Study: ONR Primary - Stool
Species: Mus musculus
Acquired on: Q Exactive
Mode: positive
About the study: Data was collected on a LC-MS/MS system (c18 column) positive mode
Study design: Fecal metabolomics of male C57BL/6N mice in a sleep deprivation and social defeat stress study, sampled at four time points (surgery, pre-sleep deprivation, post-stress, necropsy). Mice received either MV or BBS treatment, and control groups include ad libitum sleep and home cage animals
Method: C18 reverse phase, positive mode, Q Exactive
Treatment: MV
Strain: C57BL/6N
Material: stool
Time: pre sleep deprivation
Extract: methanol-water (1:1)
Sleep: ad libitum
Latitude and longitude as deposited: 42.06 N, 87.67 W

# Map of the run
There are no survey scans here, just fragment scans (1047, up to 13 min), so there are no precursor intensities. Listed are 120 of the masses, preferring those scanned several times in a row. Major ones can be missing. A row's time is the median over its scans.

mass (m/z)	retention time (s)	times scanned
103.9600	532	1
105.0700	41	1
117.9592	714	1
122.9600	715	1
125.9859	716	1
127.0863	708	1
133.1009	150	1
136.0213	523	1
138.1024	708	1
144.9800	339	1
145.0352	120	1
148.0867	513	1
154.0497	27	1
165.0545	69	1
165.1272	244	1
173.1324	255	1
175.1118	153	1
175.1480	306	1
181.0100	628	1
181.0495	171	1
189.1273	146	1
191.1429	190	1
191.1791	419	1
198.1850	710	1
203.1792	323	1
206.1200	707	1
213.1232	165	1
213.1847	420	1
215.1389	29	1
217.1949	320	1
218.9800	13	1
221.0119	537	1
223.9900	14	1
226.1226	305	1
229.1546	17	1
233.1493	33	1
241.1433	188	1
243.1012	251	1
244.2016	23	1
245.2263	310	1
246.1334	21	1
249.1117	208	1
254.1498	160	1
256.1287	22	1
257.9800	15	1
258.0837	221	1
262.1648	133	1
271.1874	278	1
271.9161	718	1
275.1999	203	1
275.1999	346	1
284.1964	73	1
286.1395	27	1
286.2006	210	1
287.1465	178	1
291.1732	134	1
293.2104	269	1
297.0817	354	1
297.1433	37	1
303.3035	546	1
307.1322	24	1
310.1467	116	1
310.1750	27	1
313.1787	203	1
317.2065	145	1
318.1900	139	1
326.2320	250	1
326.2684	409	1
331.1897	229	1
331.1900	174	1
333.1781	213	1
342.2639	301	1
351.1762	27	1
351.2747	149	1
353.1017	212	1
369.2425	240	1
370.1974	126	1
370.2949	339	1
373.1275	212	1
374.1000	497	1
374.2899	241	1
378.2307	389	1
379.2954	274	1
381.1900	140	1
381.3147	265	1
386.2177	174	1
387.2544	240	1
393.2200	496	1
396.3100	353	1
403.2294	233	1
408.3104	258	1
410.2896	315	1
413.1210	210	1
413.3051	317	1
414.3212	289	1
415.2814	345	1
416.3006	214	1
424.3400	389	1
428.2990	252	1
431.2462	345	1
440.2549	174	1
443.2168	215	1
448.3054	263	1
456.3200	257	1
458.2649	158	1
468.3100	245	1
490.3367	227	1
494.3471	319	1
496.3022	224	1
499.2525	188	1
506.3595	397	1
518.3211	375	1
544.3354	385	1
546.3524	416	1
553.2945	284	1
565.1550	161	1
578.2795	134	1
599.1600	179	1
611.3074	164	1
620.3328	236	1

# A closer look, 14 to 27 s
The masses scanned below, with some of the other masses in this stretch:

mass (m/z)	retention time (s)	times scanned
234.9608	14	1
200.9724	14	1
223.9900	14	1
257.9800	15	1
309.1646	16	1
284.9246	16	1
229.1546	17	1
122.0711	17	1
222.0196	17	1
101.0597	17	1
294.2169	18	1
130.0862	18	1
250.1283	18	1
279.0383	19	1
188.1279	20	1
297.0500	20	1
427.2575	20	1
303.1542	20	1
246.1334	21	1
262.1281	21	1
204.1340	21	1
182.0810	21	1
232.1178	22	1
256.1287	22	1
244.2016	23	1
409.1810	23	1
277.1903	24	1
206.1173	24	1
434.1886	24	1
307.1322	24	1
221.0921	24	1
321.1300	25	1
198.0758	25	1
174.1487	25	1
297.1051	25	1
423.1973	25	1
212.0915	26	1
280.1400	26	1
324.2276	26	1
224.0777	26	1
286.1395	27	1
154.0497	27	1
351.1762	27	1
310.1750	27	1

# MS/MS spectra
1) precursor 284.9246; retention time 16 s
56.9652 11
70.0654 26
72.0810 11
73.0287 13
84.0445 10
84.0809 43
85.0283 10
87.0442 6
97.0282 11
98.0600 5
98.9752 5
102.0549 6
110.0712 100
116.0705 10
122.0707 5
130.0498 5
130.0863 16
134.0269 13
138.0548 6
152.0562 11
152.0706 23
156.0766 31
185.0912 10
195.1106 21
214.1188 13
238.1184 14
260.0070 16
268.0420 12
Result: Fragments with one fitting formula: 84.0809 C5H10N+, 84.0445 C4H6NO+, 73.0287 C3H5O2+, 72.0810 C4H10N+, 70.0654 C4H8N+. Possible markers: 84.0809 (lysine or pipecolate immonium), 70.0654 (proline immonium).

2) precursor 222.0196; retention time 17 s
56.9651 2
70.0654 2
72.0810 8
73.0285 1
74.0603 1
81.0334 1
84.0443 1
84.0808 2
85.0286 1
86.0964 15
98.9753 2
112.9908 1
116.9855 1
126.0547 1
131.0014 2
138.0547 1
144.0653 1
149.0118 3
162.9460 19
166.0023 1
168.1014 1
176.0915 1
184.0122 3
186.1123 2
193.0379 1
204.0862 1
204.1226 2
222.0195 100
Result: [M+K]+ of C5H13NO4S; best candidate, uncertain: choline sulfate, C[N+](C)(C)CCOS(=O)(=O)[O-]. A better scan would help confirm this. (p = 0.70).
Fragment ions:
- 70.0654 C4H8N+
- 72.0810 C4H10N+
- 73.0285 C3H5O2+
- 74.0603 C3H8NO+
- 81.0334 C5H5O+
- 84.0443 C4H6NO+
- 84.0808 C5H10N+
- 85.0286 C4H5O2+
- 86.0964 C5H12N+
- 98.9753 H3O4S+
- 112.9908 CH5O4S+
- 162.9460 C2H4KO4S+ loss of C3H9N
- 222.0195 C5H13KNO4S+ (precursor)
Structure candidates for C5H13NO4S [M+K]+, most likely first:
- choline sulfate, C[N+](C)(C)CCOS(=O)(=O)[O-], p=0.70
- something else, p=0.30

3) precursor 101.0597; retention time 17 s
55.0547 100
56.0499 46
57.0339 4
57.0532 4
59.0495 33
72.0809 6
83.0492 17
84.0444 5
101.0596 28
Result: C5H9O2+; most likely C5H8O2 as [M+H]+. No structure assigned. (p = 0.98).
Fragment ions:
- 55.0547 C4H7+ loss of CH2O2
- 59.0495 C3H7O+ loss of C2H2O
- 83.0492 C5H7O+ loss of H2O
- 101.0596 C5H9O2+ (precursor)
Structure candidates for C5H8O2 [M+H]+, most likely first:
- 5-valerolactone, O=C1CCCCO1, p=0.25
- 4-pentenoic acid, C=CCCC(=O)O, p=0.05
- Gamma-Valerolactone, CC1CCC(=O)O1, p=0.05
- Glutaraldehyde, O=CCCCC=O, p=0.03
- something else, p=0.62

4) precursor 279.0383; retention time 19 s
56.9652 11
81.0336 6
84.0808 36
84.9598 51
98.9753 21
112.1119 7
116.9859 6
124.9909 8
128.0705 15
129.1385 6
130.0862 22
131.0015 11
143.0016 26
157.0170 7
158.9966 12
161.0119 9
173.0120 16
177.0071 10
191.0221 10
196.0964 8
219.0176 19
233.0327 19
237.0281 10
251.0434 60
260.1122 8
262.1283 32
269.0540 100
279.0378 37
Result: Mass differences fit CO to 251.0434, CH2O2 to 233.0327, C2H4O2 to 219.0176, C6H12O6 to 98.9753. Fragments with one fitting formula: 130.0862 C6H12NO2+, 128.0705 C6H10NO2+, 84.0808 C5H10N+, 81.0336 C5H5O+. Possible markers: 84.0808 (lysine or pipecolate immonium).

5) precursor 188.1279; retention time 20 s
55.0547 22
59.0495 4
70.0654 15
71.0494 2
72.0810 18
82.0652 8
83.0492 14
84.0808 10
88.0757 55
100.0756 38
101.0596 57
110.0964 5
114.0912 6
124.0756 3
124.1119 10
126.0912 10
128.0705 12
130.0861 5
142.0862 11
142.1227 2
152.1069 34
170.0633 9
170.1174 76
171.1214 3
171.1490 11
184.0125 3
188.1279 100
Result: C9H18NO3+; most likely C9H17NO3 as [M+H]+. No structure assigned. (p = 0.84).
Fragment ions:
- 55.0547 C4H7+
- 59.0495 C3H7O+
- 70.0654 C4H8N+
- 72.0810 C4H10N+
- 82.0652 C5H8N+
- 83.0492 C5H7O+
- 84.0808 C5H10N+
- 88.0757 C4H10NO+
- 100.0756 C5H10NO+ loss of C4H8O2
- 101.0596 C5H9O2+ loss of C4H9NO
- 110.0964 C7H12N+ loss of C2H6O3
- 114.0912 C6H12NO+ loss of C3H6O2
- 124.1119 C8H14N+ loss of CH2O2 + H2O
- 126.0912 C7H12NO+ loss of C2H6O2
- 128.0705 C6H10NO2+ loss of C3H8O
- 130.0861 C6H12NO2+ loss of C3H6O
- 142.0862 C7H12NO2+ loss of C2H6O
- 152.1069 C9H14NO+ loss of 2 H2O
- 170.1174 C9H16NO2+ loss of H2O
- 188.1279 C9H18NO3+ (precursor)

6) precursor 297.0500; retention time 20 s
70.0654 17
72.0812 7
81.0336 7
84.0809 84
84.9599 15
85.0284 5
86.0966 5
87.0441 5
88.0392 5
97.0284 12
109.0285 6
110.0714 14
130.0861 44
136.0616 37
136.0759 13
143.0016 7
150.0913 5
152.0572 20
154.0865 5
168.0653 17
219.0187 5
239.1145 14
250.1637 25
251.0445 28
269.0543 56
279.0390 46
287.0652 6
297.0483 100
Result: Mass differences fit H2O to 279.0390, CO to 269.0543, CH2O2 to 251.0445. Fragments with one fitting formula: 136.0616 C5H6N5+, 130.0861 C6H12NO2+, 110.0714 C5H8N3+, 109.0285 C6H5O2+, 97.0284 C5H5O2+, 88.0392 C3H6NO2+, 87.0441 C4H7O2+, 86.0966 C5H12N+, 85.0284 C4H5O2+, 84.0809 C5H10N+, 81.0336 C5H5O+, 72.0812 C4H10N+, 70.0654 C4H8N+. Possible markers: 136.0616 (protonated adenine), 110.0714 (histidine immonium), 84.0809 (lysine or pipecolate immonium).

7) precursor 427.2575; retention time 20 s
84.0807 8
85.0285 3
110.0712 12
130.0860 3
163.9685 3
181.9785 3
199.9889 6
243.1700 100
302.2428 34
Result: Fragments with one fitting formula: 110.0712 C5H8N3+, 84.0807 C5H10N+.

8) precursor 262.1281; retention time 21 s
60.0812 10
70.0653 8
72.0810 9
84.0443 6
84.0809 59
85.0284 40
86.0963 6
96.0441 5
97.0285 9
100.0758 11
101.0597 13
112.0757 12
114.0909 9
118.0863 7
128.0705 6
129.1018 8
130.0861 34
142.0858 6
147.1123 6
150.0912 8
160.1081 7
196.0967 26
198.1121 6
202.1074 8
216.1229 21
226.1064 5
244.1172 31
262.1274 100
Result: Lipid: CAR 4:1;O2 (C11H19NO6, [M+H]+).
Fragment ions:
- 60.0812 C3H10N+
- 70.0653 C4H8N+
- 72.0810 C4H10N+
- 84.0443 C4H6NO+
- 84.0809 C5H10N+
- 85.0284 C4H5O2+
- 86.0963 C5H12N+
- 96.0441 C5H6NO+
- 97.0285 C5H5O2+
- 100.0758 C5H10NO+
- 101.0597 C5H9O2+
- 112.0757 C6H10NO+
- 114.0909 C6H12NO+
- 118.0863 C5H12NO2+
- 128.0705 C6H10NO2+
- 130.0861 C6H12NO2+
- 142.0858 C7H12NO2+
- 150.0912 C9H12NO+
- 196.0967 C10H14NO3+
- 198.1121 C10H16NO3+ loss of CH2O2 + H2O
- 202.1074 C9H16NO4+ loss of C2H4O2
- 216.1229 C10H18NO4+ loss of CH2O2
- 226.1064 C11H16NO4+ loss of 2 H2O
- 244.1172 C11H18NO5+ loss of H2O
- 262.1274 C11H20NO6+ (precursor)

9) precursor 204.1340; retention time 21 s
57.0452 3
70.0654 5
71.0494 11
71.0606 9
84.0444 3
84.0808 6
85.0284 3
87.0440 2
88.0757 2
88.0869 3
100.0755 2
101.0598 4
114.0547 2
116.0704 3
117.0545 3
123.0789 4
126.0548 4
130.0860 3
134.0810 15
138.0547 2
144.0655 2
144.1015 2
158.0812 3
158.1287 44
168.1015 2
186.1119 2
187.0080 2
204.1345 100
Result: C8H18N3O3+; most likely C8H17N3O3 as [M+H]+. No structure assigned. (p = 0.93).
Fragment ions:
- 57.0452 C2H5N2+
- 70.0654 C4H8N+
- 71.0494 C4H7O+
- 71.0606 C3H7N2+
- 84.0444 C4H6NO+
- 84.0808 C5H10N+
- 85.0284 C4H5O2+
- 87.0440 C4H7O2+
- 88.0757 C4H10NO+
- 88.0869 C3H10N3+
- 100.0755 C5H10NO+
- 101.0598 C5H9O2+
- 114.0547 C5H8NO2+ loss of C3H10N2O
- 116.0704 C5H10NO2+ loss of C3H8N2O
- 117.0545 C5H9O3+ loss of C3H9N3
- 126.0548 C6H8NO2+
- 130.0860 C6H12NO2+ loss of C2H6N2O
- 134.0810 C5H12NO3+ loss of C3H6N2
- 144.0655 C6H10NO3+ loss of C2H8N2
- 144.1015 C7H14NO2+ loss of CH4N2O
- 158.0812 C7H12NO3+ loss of CH6N2
- 158.1287 C7H16N3O+ loss of CH2O2
- 204.1345 C8H18N3O3+ (precursor)
Structure candidates for C8H17N3O3 [M+H]+, most likely first:
- CN=C(NC)NCCCC(O)C(=O)O (in silico), p=0.20
- something else, p=0.80

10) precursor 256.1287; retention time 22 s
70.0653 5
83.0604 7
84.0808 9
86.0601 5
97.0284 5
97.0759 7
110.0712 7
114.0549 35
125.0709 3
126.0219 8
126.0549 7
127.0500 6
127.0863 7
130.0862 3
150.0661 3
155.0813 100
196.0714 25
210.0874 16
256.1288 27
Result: Ion formula probably C11H18N3O4+. Another ion of the same compound would help confirm this. (p = 0.70).
Fragment ions:
- 70.0653 C4H8N+
- 83.0604 C4H7N2+
- 84.0808 C5H10N+
- 86.0601 C4H8NO+
- 97.0284 C5H5O2+
- 97.0759 C5H9N2+
- 110.0712 C5H8N3+
- 114.0549 C5H8NO2+
- 126.0549 C6H8NO2+
- 127.0500 C5H7N2O2+
- 127.0863 C6H11N2O+
- 155.0813 C7H11N2O2+
- 196.0714 C8H10N3O3+ loss of C3H8O
- 210.0874 C9H12N3O3+ loss of C2H6O
- 256.1288 C11H18N3O4+ (precursor)

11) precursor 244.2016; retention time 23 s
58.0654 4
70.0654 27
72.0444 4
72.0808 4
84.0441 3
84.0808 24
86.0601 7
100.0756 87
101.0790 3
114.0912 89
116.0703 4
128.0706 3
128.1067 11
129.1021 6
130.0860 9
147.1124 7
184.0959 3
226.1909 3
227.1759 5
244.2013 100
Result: Composition C12H26N3O2+; not identified further. (p = 0.95).
Fragment ions:
- 58.0654 C3H8N+
- 70.0654 C4H8N+
- 72.0444 C3H6NO+
- 72.0808 C4H10N+
- 84.0808 C5H10N+
- 86.0601 C4H8NO+
- 100.0756 C5H10NO+
- 114.0912 C6H12NO+
- 116.0703 C5H10NO2+
- 128.1067 C7H14NO+
- 129.1021 C6H13N2O+
- 130.0860 C6H12NO2+
- 147.1124 C6H15N2O2+ loss of C6H11N
- 227.1759 C12H23N2O2+ loss of NH3
- 244.2013 C12H26N3O2+ (precursor)

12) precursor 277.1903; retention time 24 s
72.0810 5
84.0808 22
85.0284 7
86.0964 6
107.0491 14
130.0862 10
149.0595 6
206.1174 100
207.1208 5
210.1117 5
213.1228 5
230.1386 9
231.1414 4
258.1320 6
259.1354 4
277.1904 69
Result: Ion formula probably C16H25N2O2+. (p = 0.66).
Fragment ions:
- 72.0810 C4H10N+
- 84.0808 C5H10N+
- 85.0284 C4H5O2+
- 86.0964 C5H12N+
- 107.0491 C7H7O+
- 130.0862 C6H12NO2+
- 149.0595 C9H9O2+
- 206.1174 C12H16NO2+ loss of C4H9N
- 277.1904 C16H25N2O2+ (precursor)

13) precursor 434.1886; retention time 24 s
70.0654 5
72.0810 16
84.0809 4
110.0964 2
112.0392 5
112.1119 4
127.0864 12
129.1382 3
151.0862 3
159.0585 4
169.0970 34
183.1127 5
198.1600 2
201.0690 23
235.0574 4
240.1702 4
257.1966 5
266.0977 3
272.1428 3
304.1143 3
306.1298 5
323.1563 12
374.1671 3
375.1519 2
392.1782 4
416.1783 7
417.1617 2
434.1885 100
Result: C17H32N5O4S2+; most likely C17H31N5O4S2 as [M+H]+. No structure assigned. (p = 0.87). Class: Carboxylic acids and derivatives.
Fragment ions:
- 70.0654 C4H8N+
- 72.0810 C4H10N+
- 84.0809 C5H10N+
- 110.0964 C7H12N+
- 112.0392 C5H6NO2+
- 112.1119 C7H14N+
- 127.0864 C6H11N2O+
- 129.1382 C7H17N2+
- 151.0862 C8H11N2O+
- 159.0585 C6H11N2OS+
- 169.0970 C8H13N2O2+
- 183.1127 C9H15N2O2+
- 198.1600 C10H20N3O+
- 240.1702 C12H22N3O2+
- 257.1966 C12H25N4O2+
- 272.1428 C12H22N3O2S+
- 304.1143 C12H22N3O2S2+
- 306.1298 C12H24N3O2S2+
- 323.1563 C12H27N4O2S2+
- 374.1671 C15H28N5O2S2+ loss of C2H4O2
- 375.1519 C15H27N4O3S2+ loss of C2H5NO
- 392.1782 C15H30N5O3S2+ loss of C2H2O
- 416.1783 C17H30N5O3S2+ loss of H2O
- 417.1617 C17H29N4O4S2+ loss of NH3
- 434.1885 C17H32N5O4S2+ (precursor)

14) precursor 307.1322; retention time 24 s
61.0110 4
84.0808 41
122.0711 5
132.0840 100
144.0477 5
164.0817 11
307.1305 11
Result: Ion formula probably C12H23N2O5S+. (p = 0.50).
Fragment ions:
- 84.0808 C5H10N+
- 132.0840 C6H14NS+
- 144.0477 C6H10NOS+
- 307.1305 C12H23N2O5S+ (precursor)

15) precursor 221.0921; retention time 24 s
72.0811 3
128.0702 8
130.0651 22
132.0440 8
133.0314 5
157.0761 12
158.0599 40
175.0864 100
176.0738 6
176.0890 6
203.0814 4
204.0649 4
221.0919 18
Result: [M+H]+ of C11H12N2O3; best candidate, uncertain: Oxindolylalanine, NC(CC1C(=O)Nc2ccccc21)C(=O)O. (p = 0.54). Class: Indoles and derivatives.
Fragment ions:
- 128.0702 C6H10NO2+ loss of C5H3NO
- 130.0651 C9H8N+ loss of C2H5NO3
- 132.0440 C8H6NO+ loss of C3H7NO2
- 157.0761 C10H9N2+ loss of CH2O2 + H2O
- 158.0599 C10H8NO+ loss of CH5NO2
- 175.0864 C10H11N2O+ loss of CH2O2
- 204.0649 C11H10NO3+ loss of NH3
- 221.0919 C11H13N2O3+ (precursor)
Structure candidates for C11H12N2O3 [M+H]+, most likely first:
- Oxindolylalanine, NC(CC1C(=O)Nc2ccccc21)C(=O)O, p=0.54
- O=C(O)C1CC2c3ccccc3NOC2N1, p=0.04
- 2-(3-amino-2-oxo-3,4-dihydro-1H-quinolin-4-yl)acetic acid, NC1C(=O)Nc2ccccc2C1CC(=O)O, p=0.04
- O=C(O)C1CC2(O)c3ccccc3NC2N1, p=0.03
- something else, p=0.35

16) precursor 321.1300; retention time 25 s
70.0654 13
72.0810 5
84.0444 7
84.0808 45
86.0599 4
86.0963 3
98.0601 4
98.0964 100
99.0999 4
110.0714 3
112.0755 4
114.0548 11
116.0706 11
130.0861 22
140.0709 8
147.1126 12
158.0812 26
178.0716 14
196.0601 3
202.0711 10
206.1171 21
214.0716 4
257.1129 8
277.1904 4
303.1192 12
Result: C12H21N2O8+; most likely C12H20N2O8 as [M+H]+. No structure assigned. (p = 0.87). Class: Carboxylic acids and derivatives.
Fragment ions:
- 70.0654 C4H8N+
- 72.0810 C4H10N+
- 84.0444 C4H6NO+
- 84.0808 C5H10N+
- 86.0599 C4H8NO+
- 98.0964 C6H12N+
- 114.0548 C5H8NO2+
- 116.0706 C5H10NO2+
- 130.0861 C6H12NO2+
- 140.0709 C7H10NO2+
- 147.1126 C6H15N2O2+
- 158.0812 C7H12NO3+
- 178.0716 C6H12NO5+
- 202.0711 C8H12NO5+
- 214.0716 C9H12NO5+
- 257.1129 C11H17N2O5+ loss of CH2O2 + H2O
- 303.1192 C12H19N2O7+ loss of H2O
Structure candidates for C12H20N2O8 [M+H]+, most likely first:
- Mugineic acid, O=C(O)C(O)CCNC(C(=O)O)C(O)CN1CCC1C(=O)O, p=0.13
- something else, p=0.87

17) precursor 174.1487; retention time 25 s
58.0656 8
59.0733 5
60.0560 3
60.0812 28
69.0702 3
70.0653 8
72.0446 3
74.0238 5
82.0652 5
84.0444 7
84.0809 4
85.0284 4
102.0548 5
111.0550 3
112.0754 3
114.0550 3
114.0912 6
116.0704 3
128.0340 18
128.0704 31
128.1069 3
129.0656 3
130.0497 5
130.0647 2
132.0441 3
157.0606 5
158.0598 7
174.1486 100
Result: Composition C9H20NO2+; not identified further. (p = 0.99).
Fragment ions:
- 58.0656 C3H8N+
- 60.0812 C3H10N+
- 69.0702 C5H9+
- 70.0653 C4H8N+
- 72.0446 C3H6NO+
- 74.0238 C2H4NO2+
- 82.0652 C5H8N+
- 84.0444 C4H6NO+
- 84.0809 C5H10N+ loss of C4H10O2
- 85.0284 C4H5O2+
- 102.0548 C4H8NO2+ loss of C5H12
- 112.0754 C6H10NO+
- 114.0912 C6H12NO+ loss of C3H8O
- 116.0704 C5H10NO2+ loss of C4H10
- 128.1069 C7H14NO+ loss of C2H6O
- 174.1486 C9H20NO2+ (precursor)

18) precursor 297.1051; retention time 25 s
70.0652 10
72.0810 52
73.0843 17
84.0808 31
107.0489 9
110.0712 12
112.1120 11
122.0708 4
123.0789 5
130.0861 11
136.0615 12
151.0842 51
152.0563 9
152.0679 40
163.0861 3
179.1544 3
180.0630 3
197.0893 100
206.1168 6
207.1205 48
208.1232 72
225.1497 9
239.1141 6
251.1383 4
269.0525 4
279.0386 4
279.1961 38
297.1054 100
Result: Composition C11H18N2NaO6+; not identified further. Another ion of the same compound would help confirm this. (p = 0.92).
Fragment ions:
- 70.0652 C4H8N+
- 72.0810 C4H10N+
- 84.0808 C5H10N+
- 107.0489 C7H7O+
- 112.1120 C7H14N+
- 123.0789 C6H12NaO+
- 130.0861 C6H12NO2+
- 151.0842 C6H12N2NaO+
- 152.0679 C6H11NNaO2+
- 197.0893 C7H14N2NaO3+
- 297.1054 C11H18N2NaO6+ (precursor)

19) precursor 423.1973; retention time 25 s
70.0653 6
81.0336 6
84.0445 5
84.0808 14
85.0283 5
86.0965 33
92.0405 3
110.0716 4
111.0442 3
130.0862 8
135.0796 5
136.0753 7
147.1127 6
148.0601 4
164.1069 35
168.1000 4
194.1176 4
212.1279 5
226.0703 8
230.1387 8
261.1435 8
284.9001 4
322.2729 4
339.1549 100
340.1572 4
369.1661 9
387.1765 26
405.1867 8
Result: C17H31N2O10+; most likely C17H30N2O10 as [M+H]+. No structure assigned. (p = 0.94). Class: Carboxylic acids and derivatives.
Fragment ions:
- 70.0653 C4H8N+
- 81.0336 C5H5O+
- 84.0445 C4H6NO+
- 84.0808 C5H10N+
- 85.0283 C4H5O2+
- 86.0965 C5H12N+
- 130.0862 C6H12NO2+
- 135.0796 C9H11O+
- 136.0753 C8H10NO+
- 147.1127 C6H15N2O2+
- 164.1069 C10H14NO+
- 194.1176 C11H16NO2+
- 212.1279 C11H18NO3+
- 226.0703 C10H12NO5+
- 230.1387 C11H20NO4+
- 261.1435 C11H21N2O5+
- 339.1549 C16H23N2O6+
- 369.1661 C17H25N2O7+ loss of 3 H2O
- 387.1765 C17H27N2O8+ loss of 2 H2O
- 405.1867 C17H29N2O9+ loss of H2O
Structure candidates for C17H30N2O10 [M+H]+, most likely first:
- N-Fructosyl isoleucylglutamate, CCC(C)C(NCC1(O)OCC(O)C(O)C1O)C(=O)NC(CCC(=O)O)C(=O)O, p=0.14
- CC(C)CC(NCC(=O)C(O)C(O)C(O)CO)C(=O)NC(CCC(=O)O)C(=O)O (in silico), p=0.10
- something else, p=0.76

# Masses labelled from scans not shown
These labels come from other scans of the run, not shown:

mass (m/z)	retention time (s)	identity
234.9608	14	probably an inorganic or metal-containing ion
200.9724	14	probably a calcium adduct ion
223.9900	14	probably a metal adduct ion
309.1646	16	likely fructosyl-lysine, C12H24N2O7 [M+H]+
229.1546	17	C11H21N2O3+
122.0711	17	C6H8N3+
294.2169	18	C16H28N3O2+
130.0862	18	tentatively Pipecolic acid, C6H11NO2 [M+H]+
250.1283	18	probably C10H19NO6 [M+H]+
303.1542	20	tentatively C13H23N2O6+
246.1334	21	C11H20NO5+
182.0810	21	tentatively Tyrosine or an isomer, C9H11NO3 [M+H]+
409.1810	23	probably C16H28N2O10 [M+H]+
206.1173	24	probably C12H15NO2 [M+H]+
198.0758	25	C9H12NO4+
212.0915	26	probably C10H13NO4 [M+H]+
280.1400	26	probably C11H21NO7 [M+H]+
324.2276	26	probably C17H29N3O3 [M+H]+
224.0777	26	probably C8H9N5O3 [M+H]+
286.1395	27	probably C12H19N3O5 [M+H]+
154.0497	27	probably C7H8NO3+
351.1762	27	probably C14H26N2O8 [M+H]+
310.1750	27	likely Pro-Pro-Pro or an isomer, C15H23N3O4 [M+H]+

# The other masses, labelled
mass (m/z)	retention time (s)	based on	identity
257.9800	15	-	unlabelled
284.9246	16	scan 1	unlabelled
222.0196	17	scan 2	tentatively choline sulfate, C5H13NO4S [M+K]+
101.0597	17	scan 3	probably C5H8O2 [M+H]+
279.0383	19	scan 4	unlabelled
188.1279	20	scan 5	probably C9H17NO3 [M+H]+
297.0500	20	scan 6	unlabelled
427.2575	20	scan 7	unlabelled
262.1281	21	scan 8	CAR 4:1;O2, C11H19NO6 [M+H]+
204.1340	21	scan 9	probably C8H17N3O3 [M+H]+
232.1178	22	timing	probably [M+H-H2O]+ of the molecule that gives 250.1283 (C10H19NO6)
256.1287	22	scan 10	tentatively C11H18N3O4+
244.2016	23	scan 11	C12H26N3O2+
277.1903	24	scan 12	tentatively C16H25N2O2+
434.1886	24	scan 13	probably C17H31N5O4S2 [M+H]+
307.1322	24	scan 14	tentatively C12H23N2O5S+
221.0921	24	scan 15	tentatively Oxindolylalanine, C11H12N2O3 [M+H]+
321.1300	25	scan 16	probably C12H20N2O8 [M+H]+
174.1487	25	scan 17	C9H20NO2+
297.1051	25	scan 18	probably C11H18N2NaO6+
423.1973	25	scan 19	probably C17H30N2O10 [M+H]+

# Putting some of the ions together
- At 18 s, 2 masses probably come from one molecule, C10H19NO6: 250.1283 [M+H]+ and 232.1178 [M+H-H2O]+.